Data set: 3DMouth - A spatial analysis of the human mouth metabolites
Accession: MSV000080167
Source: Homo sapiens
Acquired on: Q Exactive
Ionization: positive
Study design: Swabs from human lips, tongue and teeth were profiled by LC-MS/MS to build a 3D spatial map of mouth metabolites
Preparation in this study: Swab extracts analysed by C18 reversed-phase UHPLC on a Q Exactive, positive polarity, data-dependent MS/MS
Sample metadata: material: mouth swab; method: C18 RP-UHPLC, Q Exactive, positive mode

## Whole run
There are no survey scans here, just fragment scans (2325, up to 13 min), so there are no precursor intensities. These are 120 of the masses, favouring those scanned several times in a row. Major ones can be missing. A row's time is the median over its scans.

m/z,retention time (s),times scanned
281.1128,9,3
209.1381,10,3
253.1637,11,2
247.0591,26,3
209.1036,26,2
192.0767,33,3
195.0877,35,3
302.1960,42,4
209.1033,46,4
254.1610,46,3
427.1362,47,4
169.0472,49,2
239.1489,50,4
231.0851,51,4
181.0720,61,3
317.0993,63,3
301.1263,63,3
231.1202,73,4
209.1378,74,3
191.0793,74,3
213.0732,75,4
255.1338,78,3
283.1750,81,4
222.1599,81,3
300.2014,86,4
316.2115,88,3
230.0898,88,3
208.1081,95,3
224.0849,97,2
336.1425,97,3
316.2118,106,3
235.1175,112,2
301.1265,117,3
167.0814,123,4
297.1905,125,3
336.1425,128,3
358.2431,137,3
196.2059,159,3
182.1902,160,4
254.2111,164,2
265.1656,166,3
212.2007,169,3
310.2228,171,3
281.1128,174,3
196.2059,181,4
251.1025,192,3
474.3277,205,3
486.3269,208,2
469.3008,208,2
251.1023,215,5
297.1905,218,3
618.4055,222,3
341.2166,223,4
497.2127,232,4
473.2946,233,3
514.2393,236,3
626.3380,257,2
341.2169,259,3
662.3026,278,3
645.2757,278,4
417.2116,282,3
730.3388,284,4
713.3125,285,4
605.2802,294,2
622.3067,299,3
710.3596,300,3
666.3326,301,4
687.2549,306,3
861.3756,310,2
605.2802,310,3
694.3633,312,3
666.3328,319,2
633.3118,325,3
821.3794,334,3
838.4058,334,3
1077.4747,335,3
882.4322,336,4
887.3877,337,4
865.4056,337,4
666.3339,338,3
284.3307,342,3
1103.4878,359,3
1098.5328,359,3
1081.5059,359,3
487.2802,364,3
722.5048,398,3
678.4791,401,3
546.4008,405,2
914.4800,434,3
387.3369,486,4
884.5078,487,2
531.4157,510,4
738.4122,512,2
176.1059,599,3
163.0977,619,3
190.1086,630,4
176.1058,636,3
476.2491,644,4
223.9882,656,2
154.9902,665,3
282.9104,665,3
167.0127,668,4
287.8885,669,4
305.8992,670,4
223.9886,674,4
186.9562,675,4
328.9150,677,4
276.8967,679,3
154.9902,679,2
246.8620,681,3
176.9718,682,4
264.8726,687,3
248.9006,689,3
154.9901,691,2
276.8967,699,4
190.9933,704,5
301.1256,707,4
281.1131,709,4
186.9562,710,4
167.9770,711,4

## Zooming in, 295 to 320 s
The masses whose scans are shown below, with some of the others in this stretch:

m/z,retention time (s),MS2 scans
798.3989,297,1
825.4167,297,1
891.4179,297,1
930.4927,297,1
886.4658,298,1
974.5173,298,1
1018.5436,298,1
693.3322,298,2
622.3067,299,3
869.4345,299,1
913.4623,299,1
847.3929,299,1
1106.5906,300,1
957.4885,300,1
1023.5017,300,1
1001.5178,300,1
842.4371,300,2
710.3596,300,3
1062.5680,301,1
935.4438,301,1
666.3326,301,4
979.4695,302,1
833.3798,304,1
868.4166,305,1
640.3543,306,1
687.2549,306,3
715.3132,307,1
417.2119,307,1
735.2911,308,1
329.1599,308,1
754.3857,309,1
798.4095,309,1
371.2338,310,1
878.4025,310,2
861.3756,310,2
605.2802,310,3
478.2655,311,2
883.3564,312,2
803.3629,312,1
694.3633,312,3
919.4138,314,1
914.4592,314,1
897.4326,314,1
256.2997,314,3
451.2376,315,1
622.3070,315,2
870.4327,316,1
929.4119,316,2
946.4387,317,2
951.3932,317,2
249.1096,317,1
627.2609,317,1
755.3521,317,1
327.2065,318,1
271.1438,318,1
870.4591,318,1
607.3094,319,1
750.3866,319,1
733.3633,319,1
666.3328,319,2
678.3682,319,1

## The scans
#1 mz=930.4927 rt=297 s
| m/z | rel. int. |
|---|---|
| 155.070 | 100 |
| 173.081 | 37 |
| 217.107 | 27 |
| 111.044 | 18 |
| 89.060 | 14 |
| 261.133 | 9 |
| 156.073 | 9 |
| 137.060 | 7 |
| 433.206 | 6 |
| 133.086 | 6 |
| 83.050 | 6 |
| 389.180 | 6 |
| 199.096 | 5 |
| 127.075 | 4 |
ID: Ion formula probably C42H76NO21+. (p = 0.58).
Assigned peaks:
m/z 83.050 C5H7O+
m/z 89.060 C4H9O2+
m/z 111.044 C6H7O2+
m/z 127.075 C7H11O2+
m/z 137.060 C8H9O2+
m/z 173.081 C8H13O4+
m/z 199.096 C10H15O4+
m/z 217.107 C10H17O5+
m/z 261.133 C12H21O6+
m/z 389.180 C18H29O9+
m/z 433.206 C20H33O10+

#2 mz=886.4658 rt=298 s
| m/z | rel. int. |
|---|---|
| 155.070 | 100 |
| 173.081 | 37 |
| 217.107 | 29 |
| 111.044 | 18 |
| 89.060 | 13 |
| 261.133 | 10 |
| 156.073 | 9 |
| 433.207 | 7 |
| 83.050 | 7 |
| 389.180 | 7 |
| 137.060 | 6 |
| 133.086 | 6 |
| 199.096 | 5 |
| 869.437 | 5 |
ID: Ion formula probably C40H72NO20+. (p = 0.84).
Assigned peaks:
m/z 83.050 C5H7O+
m/z 89.060 C4H9O2+
m/z 111.044 C6H7O2+
m/z 137.060 C8H9O2+
m/z 173.081 C8H13O4+
m/z 199.096 C10H15O4+
m/z 217.107 C10H17O5+
m/z 261.133 C12H21O6+
m/z 389.180 C18H29O9+
m/z 433.207 C20H33O10+
m/z 869.437 C40H69O20+ (loss of NH3)

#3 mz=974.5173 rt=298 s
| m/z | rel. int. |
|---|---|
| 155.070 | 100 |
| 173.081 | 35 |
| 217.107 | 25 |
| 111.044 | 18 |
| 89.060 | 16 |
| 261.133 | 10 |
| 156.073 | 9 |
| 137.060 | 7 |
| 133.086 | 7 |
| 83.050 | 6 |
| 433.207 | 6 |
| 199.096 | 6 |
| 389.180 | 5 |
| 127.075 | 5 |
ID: Ion formula probably C44H80NO22+. (p = 0.85).
Assigned peaks:
m/z 83.050 C5H7O+
m/z 89.060 C4H9O2+
m/z 111.044 C6H7O2+
m/z 127.075 C7H11O2+
m/z 137.060 C8H9O2+
m/z 173.081 C8H13O4+
m/z 199.096 C10H15O4+
m/z 217.107 C10H17O5+
m/z 261.133 C12H21O6+
m/z 389.180 C18H29O9+
m/z 433.207 C20H33O10+

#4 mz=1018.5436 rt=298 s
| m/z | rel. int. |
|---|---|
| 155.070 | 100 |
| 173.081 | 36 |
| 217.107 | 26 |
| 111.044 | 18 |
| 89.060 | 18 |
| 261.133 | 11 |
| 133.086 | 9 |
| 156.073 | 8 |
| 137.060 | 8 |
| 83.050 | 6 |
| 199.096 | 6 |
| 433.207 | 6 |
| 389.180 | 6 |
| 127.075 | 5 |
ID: Ion formula probably C46H84NO23+. (p = 0.58).
Assigned peaks:
m/z 83.050 C5H7O+
m/z 89.060 C4H9O2+
m/z 111.044 C6H7O2+
m/z 127.075 C7H11O2+
m/z 137.060 C8H9O2+
m/z 173.081 C8H13O4+
m/z 199.096 C10H15O4+
m/z 217.107 C10H17O5+
m/z 261.133 C12H21O6+
m/z 389.180 C18H29O9+
m/z 433.207 C20H33O10+

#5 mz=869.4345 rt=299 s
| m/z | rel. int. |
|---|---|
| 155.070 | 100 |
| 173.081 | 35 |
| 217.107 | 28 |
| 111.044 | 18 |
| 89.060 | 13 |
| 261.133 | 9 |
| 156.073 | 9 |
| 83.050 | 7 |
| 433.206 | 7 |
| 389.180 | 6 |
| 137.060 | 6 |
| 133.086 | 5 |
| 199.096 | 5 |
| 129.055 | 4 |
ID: Ion formula probably C40H69O20+. Another ion of the same compound would help confirm this. (p = 0.74).
Assigned peaks:
m/z 83.050 C5H7O+
m/z 89.060 C4H9O2+
m/z 111.044 C6H7O2+
m/z 129.055 C6H9O3+
m/z 137.060 C8H9O2+
m/z 173.081 C8H13O4+
m/z 199.096 C10H15O4+
m/z 217.107 C10H17O5+
m/z 261.133 C12H21O6+
m/z 389.180 C18H29O9+
m/z 433.206 C20H33O10+

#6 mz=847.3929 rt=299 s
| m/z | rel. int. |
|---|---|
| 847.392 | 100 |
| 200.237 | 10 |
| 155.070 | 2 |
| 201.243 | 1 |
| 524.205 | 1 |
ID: Ion formula probably C40H63O19+. Another ion of the same compound would help confirm this.

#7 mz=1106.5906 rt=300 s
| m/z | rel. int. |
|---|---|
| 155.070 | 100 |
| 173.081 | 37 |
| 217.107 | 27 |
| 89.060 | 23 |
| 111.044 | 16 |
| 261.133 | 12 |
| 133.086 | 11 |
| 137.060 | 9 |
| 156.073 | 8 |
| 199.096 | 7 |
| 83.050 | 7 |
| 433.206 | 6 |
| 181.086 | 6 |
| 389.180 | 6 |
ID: Ion C50H92NO25+, likely [M+NH4]+ of C50H88O25; structure open. (p = 0.77).
Assigned peaks:
m/z 83.050 C5H7O+
m/z 89.060 C4H9O2+
m/z 111.044 C6H7O2+
m/z 137.060 C8H9O2+
m/z 173.081 C8H13O4+
m/z 181.086 C10H13O3+
m/z 199.096 C10H15O4+
m/z 217.107 C10H17O5+
m/z 261.133 C12H21O6+
m/z 389.180 C18H29O9+
m/z 433.206 C20H33O10+

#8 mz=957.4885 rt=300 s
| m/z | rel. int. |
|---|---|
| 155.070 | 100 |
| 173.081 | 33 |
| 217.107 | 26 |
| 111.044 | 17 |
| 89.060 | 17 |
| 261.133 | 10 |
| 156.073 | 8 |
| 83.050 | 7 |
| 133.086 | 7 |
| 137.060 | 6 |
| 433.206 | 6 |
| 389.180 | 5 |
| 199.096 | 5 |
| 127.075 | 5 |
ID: Ion formula probably C44H77O22+. Another ion of the same compound would help confirm this. (p = 0.76).
Assigned peaks:
m/z 83.050 C5H7O+
m/z 89.060 C4H9O2+
m/z 111.044 C6H7O2+
m/z 127.075 C7H11O2+
m/z 137.060 C8H9O2+
m/z 173.081 C8H13O4+
m/z 199.096 C10H15O4+
m/z 217.107 C10H17O5+
m/z 261.133 C12H21O6+
m/z 389.180 C18H29O9+
m/z 433.206 C20H33O10+

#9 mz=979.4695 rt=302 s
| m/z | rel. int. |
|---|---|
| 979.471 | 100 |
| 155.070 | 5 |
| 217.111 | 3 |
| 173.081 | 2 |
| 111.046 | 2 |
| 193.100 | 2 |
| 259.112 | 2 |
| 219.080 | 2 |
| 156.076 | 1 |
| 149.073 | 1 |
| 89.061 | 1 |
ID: Ion formula probably C44H76NaO22+. Another ion of the same compound would help confirm this. (p = 0.83).
Assigned peaks:
m/z 89.061 C4H9O2+
m/z 111.046 C6H7O2+
m/z 173.081 C8H13O4+
m/z 979.471 precursor

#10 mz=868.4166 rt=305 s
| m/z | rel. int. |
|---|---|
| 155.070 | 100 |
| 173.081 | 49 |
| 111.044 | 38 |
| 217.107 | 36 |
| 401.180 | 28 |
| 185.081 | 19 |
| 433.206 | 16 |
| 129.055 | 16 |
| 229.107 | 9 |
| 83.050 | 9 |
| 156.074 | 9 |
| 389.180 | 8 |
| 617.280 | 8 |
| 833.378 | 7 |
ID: Ion formula probably C39H66NO20+. (p = 0.85).
Assigned peaks:
m/z 83.050 C5H7O+
m/z 111.044 C6H7O2+
m/z 129.055 C6H9O3+
m/z 173.081 C8H13O4+
m/z 185.081 C9H13O4+
m/z 217.107 C10H17O5+
m/z 229.107 C11H17O5+
m/z 389.180 C18H29O9+
m/z 401.180 C19H29O9+
m/z 433.206 C20H33O10+
m/z 617.280 C29H45O14+
m/z 833.378 C39H61O19+ (loss of H2O + NH3)

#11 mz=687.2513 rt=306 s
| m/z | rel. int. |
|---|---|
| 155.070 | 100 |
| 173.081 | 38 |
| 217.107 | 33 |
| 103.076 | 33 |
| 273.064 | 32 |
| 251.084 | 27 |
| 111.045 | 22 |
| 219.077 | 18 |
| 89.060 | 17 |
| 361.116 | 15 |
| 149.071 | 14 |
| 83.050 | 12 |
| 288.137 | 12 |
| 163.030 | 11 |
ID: By mass alone: 89.060 C4H9O2+, 83.050 C5H7O+. Commonly read as 89.060 (polyethylene glycol unit), though other structures fit.

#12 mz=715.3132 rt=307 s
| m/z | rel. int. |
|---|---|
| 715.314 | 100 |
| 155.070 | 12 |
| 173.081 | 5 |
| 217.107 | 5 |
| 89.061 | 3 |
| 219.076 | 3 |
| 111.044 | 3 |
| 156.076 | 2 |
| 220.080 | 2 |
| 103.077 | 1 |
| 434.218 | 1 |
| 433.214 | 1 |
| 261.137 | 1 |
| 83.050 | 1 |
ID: Ion C32H52NaO16+, likely [M+Na]+ of C32H52O16; structure open. (p = 0.88). Class: Carboxylic acids and derivatives. Another ion of the same compound would help confirm this.
Assigned peaks:
m/z 83.050 C5H7O+
m/z 89.061 C4H9O2+
m/z 103.077 C5H11O2+
m/z 111.044 C6H7O2+
m/z 173.081 C8H13O4+
m/z 715.314 precursor

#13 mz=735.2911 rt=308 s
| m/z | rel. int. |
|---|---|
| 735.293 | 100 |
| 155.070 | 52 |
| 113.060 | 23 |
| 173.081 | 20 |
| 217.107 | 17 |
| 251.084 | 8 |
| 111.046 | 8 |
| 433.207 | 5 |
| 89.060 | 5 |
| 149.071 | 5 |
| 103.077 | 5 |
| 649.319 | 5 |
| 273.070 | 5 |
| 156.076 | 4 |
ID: By mass alone: 111.046 C6H7O2+, 103.077 C5H11O2+, 89.060 C4H9O2+.

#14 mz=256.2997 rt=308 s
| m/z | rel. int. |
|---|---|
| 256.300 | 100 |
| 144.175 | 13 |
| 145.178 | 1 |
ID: Ion formula C17H38N+; adduct and structure open. (p = 1.00). Class: Organonitrogen compounds.
Assigned peaks:
m/z 144.175 C9H22N+
m/z 256.300 precursor

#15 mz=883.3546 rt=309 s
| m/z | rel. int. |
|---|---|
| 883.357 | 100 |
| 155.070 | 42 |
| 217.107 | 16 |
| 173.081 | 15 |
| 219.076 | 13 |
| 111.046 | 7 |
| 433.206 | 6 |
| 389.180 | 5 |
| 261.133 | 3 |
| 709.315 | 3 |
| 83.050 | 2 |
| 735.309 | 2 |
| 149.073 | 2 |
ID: By mass alone: 111.046 C6H7O2+, 83.050 C5H7O+.

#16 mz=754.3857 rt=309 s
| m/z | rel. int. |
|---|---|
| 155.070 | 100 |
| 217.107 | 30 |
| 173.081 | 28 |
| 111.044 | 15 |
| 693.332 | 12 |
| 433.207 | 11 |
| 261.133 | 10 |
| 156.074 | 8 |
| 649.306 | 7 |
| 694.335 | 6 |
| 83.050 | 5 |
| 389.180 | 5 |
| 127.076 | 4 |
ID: Ion C34H60NO17+, likely [M+NH4]+ of C34H56O17; structure open. (p = 0.85).
Assigned peaks:
m/z 83.050 C5H7O+
m/z 111.044 C6H7O2+
m/z 127.076 C7H11O2+
m/z 173.081 C8H13O4+
m/z 217.107 C10H17O5+
m/z 261.133 C12H21O6+
m/z 389.180 C18H29O9+
m/z 433.207 C20H33O10+
m/z 649.306 C30H49O15+
m/z 693.332 C32H53O16+ (loss of C2H7NO)

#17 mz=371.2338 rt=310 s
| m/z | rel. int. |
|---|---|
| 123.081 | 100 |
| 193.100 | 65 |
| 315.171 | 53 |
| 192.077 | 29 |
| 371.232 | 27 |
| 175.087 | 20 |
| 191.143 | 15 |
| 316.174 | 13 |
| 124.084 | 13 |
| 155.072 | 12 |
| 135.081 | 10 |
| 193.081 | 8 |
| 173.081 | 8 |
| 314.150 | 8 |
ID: Ion C22H31N2O3+, likely [M+H]+ of C22H30N2O3; structure open. A better scan would help confirm this. (p = 0.75).
Assigned peaks:
m/z 123.081 C8H11O+
m/z 135.081 C9H11O+
m/z 175.087 C10H11N2O+
m/z 191.143 C13H19O+
m/z 193.100 C15H13+
m/z 315.171 C18H23N2O3+ (loss of C4H8)
m/z 371.232 precursor

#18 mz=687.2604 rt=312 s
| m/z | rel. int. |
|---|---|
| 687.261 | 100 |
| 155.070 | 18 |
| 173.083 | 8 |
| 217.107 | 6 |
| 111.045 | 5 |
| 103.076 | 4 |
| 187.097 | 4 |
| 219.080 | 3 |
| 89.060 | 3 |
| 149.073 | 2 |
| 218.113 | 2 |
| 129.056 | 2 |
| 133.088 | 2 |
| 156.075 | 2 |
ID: Ion C30H48KO15+, likely [M+K]+ of C30H48O15; structure open. (p = 0.83). Class: Carboxylic acids and derivatives. Another ion of the same compound would help confirm this.
Assigned peaks:
m/z 89.060 C4H9O2+
m/z 103.076 C5H11O2+
m/z 111.045 C6H7O2+
m/z 129.056 C6H9O3+
m/z 149.073 C8H14K+
m/z 187.097 C9H15O4+
m/z 217.107 C10H17O5+
m/z 687.261 precursor

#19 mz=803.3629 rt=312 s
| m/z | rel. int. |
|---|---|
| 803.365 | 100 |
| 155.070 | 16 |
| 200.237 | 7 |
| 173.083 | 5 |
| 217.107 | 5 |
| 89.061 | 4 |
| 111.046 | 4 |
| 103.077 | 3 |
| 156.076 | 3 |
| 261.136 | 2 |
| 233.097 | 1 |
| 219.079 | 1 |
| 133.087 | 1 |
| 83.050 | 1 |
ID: By mass alone: 111.046 C6H7O2+, 103.077 C5H11O2+, 89.061 C4H9O2+, 83.050 C5H7O+. Commonly read as 89.061 (polyethylene glycol unit), though other structures fit.

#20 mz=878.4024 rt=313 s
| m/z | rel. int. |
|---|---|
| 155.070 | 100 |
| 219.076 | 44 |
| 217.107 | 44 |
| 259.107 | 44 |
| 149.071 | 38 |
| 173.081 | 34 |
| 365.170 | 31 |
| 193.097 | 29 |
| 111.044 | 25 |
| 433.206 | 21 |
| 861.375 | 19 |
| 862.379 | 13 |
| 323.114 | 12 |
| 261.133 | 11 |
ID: Ion formula probably C41H60N5O16+. (p = 0.58).
Assigned peaks:
m/z 111.044 C6H7O2+
m/z 149.071 C8H9N2O+
m/z 173.081 C8H13O4+
m/z 193.097 C10H13N2O2+
m/z 219.076 C11H11N2O3+
m/z 259.107 C14H15N2O3+
m/z 861.375 C41H57N4O16+ (loss of NH3)
m/z 862.379 C40H56N5O16+ (loss of CH4)

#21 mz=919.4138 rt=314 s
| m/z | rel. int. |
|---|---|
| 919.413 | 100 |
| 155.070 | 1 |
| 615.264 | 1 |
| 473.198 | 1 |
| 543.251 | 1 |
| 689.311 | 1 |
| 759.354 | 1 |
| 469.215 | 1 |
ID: Ion C41H68NaO21+, likely [M+Na]+ of C41H68O21; structure open. Another ion of the same compound would help confirm this. (p = 0.84).
Assigned peaks:
m/z 689.311 C25H53O21+
m/z 919.413 precursor

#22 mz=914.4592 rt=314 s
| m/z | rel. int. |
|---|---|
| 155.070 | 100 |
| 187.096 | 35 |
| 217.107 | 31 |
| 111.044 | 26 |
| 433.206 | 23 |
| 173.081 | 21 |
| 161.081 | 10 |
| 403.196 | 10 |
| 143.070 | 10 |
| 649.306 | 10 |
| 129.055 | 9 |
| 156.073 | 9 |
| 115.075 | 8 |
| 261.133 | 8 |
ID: Elutes with scan 21, and the two masses fit one molecule, C41H68O21, as [M+Na]+ there and [M+NH4]+ here. So this ion is probably C41H72NO21+.
Assigned peaks:
m/z 111.044 C6H7O2+
m/z 115.075 C6H11O2+
m/z 129.055 C6H9O3+
m/z 143.070 C7H11O3+
m/z 161.081 C7H13O4+
m/z 173.081 C8H13O4+
m/z 187.096 C9H15O4+
m/z 217.107 C10H17O5+
m/z 261.133 C12H21O6+
m/z 403.196 C19H31O9+
m/z 433.206 C20H33O10+
m/z 649.306 C30H49O15+

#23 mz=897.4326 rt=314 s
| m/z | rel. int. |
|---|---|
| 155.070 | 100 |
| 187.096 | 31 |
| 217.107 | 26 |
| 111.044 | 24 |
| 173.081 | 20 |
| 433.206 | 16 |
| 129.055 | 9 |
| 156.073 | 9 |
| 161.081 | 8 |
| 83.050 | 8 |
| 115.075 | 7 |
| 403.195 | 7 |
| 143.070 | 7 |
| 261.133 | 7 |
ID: Comes out with scan 21, and together they fit one molecule, C41H68O21, as [M+Na]+ there and [M+H]+ here. The ion is then C41H69O21+.
Assigned peaks:
m/z 83.050 C5H7O+
m/z 111.044 C6H7O2+
m/z 115.075 C6H11O2+
m/z 129.055 C6H9O3+
m/z 143.070 C7H11O3+
m/z 161.081 C7H13O4+
m/z 173.081 C8H13O4+
m/z 187.096 C9H15O4+
m/z 217.107 C10H17O5+
m/z 261.133 C12H21O6+
m/z 403.195 C19H31O9+
m/z 433.206 C20H33O10+

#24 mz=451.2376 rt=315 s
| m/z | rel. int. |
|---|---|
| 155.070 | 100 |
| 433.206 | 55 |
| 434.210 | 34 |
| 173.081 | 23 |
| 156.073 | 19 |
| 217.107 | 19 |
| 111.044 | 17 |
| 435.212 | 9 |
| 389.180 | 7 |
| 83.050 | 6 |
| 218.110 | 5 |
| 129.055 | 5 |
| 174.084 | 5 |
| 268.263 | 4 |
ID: Ion C20H36NO10+, likely [M+NH4]+ of C20H32O10; structure open. (p = 0.90) Class: Carboxylic acids and derivatives. The selected precursor is its M+1 isotope peak.

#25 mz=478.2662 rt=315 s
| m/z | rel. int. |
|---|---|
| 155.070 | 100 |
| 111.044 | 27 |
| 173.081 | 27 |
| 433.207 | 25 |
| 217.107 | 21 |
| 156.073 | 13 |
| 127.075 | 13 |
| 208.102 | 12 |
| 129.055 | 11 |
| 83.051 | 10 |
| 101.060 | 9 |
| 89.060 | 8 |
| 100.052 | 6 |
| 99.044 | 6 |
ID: Losses from the precursor: C2H7N to 433.207. By mass alone: 89.060 C4H9O2+, 83.051 C5H7O+.

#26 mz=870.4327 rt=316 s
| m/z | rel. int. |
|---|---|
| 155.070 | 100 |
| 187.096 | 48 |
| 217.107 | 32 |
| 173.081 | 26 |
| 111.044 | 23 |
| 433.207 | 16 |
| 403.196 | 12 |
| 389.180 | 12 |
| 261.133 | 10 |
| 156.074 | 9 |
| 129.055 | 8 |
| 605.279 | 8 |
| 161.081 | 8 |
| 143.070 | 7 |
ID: Ion C39H68NO20+, likely [M+NH4]+ of C39H64O20; structure open. (p = 0.77).
Ranked candidates for C39H64O20 [M+NH4]+:
COC(=O)CCCCC(=O)OCCOCCOC(=O)CCCCC(=O)OCCOCCOC(=O)CCCCC(=O)OCCOCCOC(=O)CCCCC(=O)OCCO (in silico) (0.13)
not listed (0.87)
Assigned peaks:
m/z 111.044 C6H7O2+
m/z 129.055 C6H9O3+
m/z 143.070 C7H11O3+
m/z 161.081 C7H13O4+
m/z 173.081 C8H13O4+
m/z 187.096 C9H15O4+
m/z 217.107 C10H17O5+
m/z 261.133 C12H21O6+
m/z 389.180 C18H29O9+
m/z 403.196 C19H31O9+
m/z 433.207 C20H33O10+
m/z 605.279 C28H45O14+

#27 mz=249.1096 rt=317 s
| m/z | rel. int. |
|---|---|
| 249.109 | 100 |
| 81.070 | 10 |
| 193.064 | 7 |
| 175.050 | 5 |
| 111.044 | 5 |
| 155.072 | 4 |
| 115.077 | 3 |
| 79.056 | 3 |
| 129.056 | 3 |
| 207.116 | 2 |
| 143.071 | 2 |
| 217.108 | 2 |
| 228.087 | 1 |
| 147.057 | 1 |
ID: Ion C12H18NaO4+, likely [M+Na]+ of C12H18O4; structure open. (p = 0.89).
Assigned peaks:
m/z 79.056 C6H7+
m/z 81.070 C6H9+
m/z 111.044 C6H7O2+
m/z 115.077 C6H11O2+
m/z 129.056 C6H9O3+
m/z 143.071 C7H11O3+
m/z 249.109 precursor

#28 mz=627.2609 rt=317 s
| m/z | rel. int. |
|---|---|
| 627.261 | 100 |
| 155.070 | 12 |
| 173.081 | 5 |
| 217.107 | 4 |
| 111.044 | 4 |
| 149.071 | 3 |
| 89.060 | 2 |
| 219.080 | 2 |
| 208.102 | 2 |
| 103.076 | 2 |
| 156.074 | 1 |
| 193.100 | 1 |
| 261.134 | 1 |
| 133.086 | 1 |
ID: Ion formula probably C28H44NaO14+. Another ion of the same compound would help confirm this. (p = 0.73).
Assigned peaks:
m/z 89.060 C4H9O2+
m/z 103.076 C5H11O2+
m/z 111.044 C6H7O2+
m/z 173.081 C8H13O4+
m/z 627.261 precursor

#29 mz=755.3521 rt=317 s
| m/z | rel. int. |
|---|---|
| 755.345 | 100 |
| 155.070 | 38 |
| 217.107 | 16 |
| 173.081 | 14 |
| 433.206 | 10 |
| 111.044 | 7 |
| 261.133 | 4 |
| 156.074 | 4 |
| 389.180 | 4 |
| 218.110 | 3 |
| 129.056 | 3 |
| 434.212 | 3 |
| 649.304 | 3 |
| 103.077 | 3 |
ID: By mass alone: 103.077 C5H11O2+.

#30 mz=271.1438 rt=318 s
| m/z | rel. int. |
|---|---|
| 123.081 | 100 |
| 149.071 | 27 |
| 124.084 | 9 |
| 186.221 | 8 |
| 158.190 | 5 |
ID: Ion C16H19N2O2+, likely [M+H]+ of C16H18N2O2; structure open. (p = 0.80).
Assigned peaks:
m/z 123.081 C8H11O+
m/z 149.071 C8H9N2O+

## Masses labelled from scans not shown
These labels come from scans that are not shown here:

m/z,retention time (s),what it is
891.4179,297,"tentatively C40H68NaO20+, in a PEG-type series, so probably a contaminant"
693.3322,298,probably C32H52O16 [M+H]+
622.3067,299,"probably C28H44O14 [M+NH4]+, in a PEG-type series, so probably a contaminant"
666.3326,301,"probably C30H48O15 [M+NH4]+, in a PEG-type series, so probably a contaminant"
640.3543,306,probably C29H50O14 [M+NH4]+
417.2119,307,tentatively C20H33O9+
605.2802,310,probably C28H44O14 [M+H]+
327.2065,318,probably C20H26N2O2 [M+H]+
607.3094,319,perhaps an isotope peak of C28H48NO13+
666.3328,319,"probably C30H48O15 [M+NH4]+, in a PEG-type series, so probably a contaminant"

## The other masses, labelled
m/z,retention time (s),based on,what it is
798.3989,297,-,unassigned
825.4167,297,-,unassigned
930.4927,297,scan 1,"tentatively C42H76NO21+, in a PEG-type series, so probably a contaminant"
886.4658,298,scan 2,"tentatively C40H72NO20+, in a PEG-type series, so probably a contaminant"
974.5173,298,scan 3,"tentatively C44H80NO22+, in a PEG-type series, so probably a contaminant"
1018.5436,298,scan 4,"tentatively C46H84NO23+, in a PEG-type series, so probably a contaminant"
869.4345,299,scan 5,tentatively C40H69O20+
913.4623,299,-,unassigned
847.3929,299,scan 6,"tentatively C40H63O19+, in a PEG-type series, so probably a contaminant"
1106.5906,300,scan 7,"probably C50H88O25 [M+NH4]+, in a PEG-type series, so probably a contaminant"
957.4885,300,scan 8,tentatively C44H77O22+
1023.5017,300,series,"likely an ethoxylated polymer, one of a series with steps of C2H4O"
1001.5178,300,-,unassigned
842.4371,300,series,"likely an ethoxylated polymer, one of a series with steps of C2H4O"
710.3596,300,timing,probably [M+NH4]+ of the molecule that gives 693.3322 (C32H52O16)
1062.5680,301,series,"likely an ethoxylated polymer, one of a series with steps of C2H4O"
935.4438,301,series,"likely an ethoxylated polymer, one of a series with steps of C2H4O"
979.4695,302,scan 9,"tentatively C44H76NaO22+, in a PEG-type series, so probably a contaminant"
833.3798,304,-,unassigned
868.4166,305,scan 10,tentatively C39H66NO20+
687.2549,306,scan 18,probably C30H48O15 [M+K]+
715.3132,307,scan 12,probably C32H52O16 [M+Na]+
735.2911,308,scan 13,unassigned
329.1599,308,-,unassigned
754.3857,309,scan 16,"probably C34H56O17 [M+NH4]+, in a PEG-type series, so probably a contaminant"
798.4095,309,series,"likely an ethoxylated polymer, one of a series with steps of C2H4O"
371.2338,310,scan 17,probably C22H30N2O3 [M+H]+
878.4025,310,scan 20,tentatively C41H60N5O16+
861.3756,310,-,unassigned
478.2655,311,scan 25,unassigned
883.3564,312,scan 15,unassigned
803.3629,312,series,"likely an ethoxylated polymer, one of a series with steps of C2H4O"
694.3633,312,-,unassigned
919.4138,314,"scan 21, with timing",probably [M+Na]+ of the molecule that gives 914.4592 (C41H68O21)
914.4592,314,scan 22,probably C41H68O21 [M+NH4]+
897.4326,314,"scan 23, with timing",probably [M+H]+ of the molecule that gives 914.4592 (C41H68O21)
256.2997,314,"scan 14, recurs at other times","C17H38N+ (perhaps background, or a peak's tail)"
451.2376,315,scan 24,perhaps an isotope peak of C20H36NO10+
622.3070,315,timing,probably [M+NH4]+ of the molecule that gives 605.2802 (C28H44O14)
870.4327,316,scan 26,probably C39H64O20 [M+NH4]+
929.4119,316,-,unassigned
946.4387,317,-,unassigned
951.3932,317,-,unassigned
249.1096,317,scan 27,probably C12H18O4 [M+Na]+
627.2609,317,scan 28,tentatively C28H44NaO14+
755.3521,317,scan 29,unassigned
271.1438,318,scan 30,probably C16H18N2O2 [M+H]+
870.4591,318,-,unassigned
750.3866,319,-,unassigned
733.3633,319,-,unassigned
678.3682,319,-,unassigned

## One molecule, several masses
- At 298 s, 2 masses probably come from one molecule, C32H52O16: 693.3322 [M+H]+ and 710.3596 [M+NH4]+.
- At 310 s, 2 masses probably come from one molecule, C28H44O14: 605.2802 [M+H]+ and 622.3070 [M+NH4]+.
- At 314 s, 3 masses probably come from one molecule, C41H68O21: 914.4592 [M+NH4]+, 897.4326 [M+H]+ and 919.4138 [M+Na]+.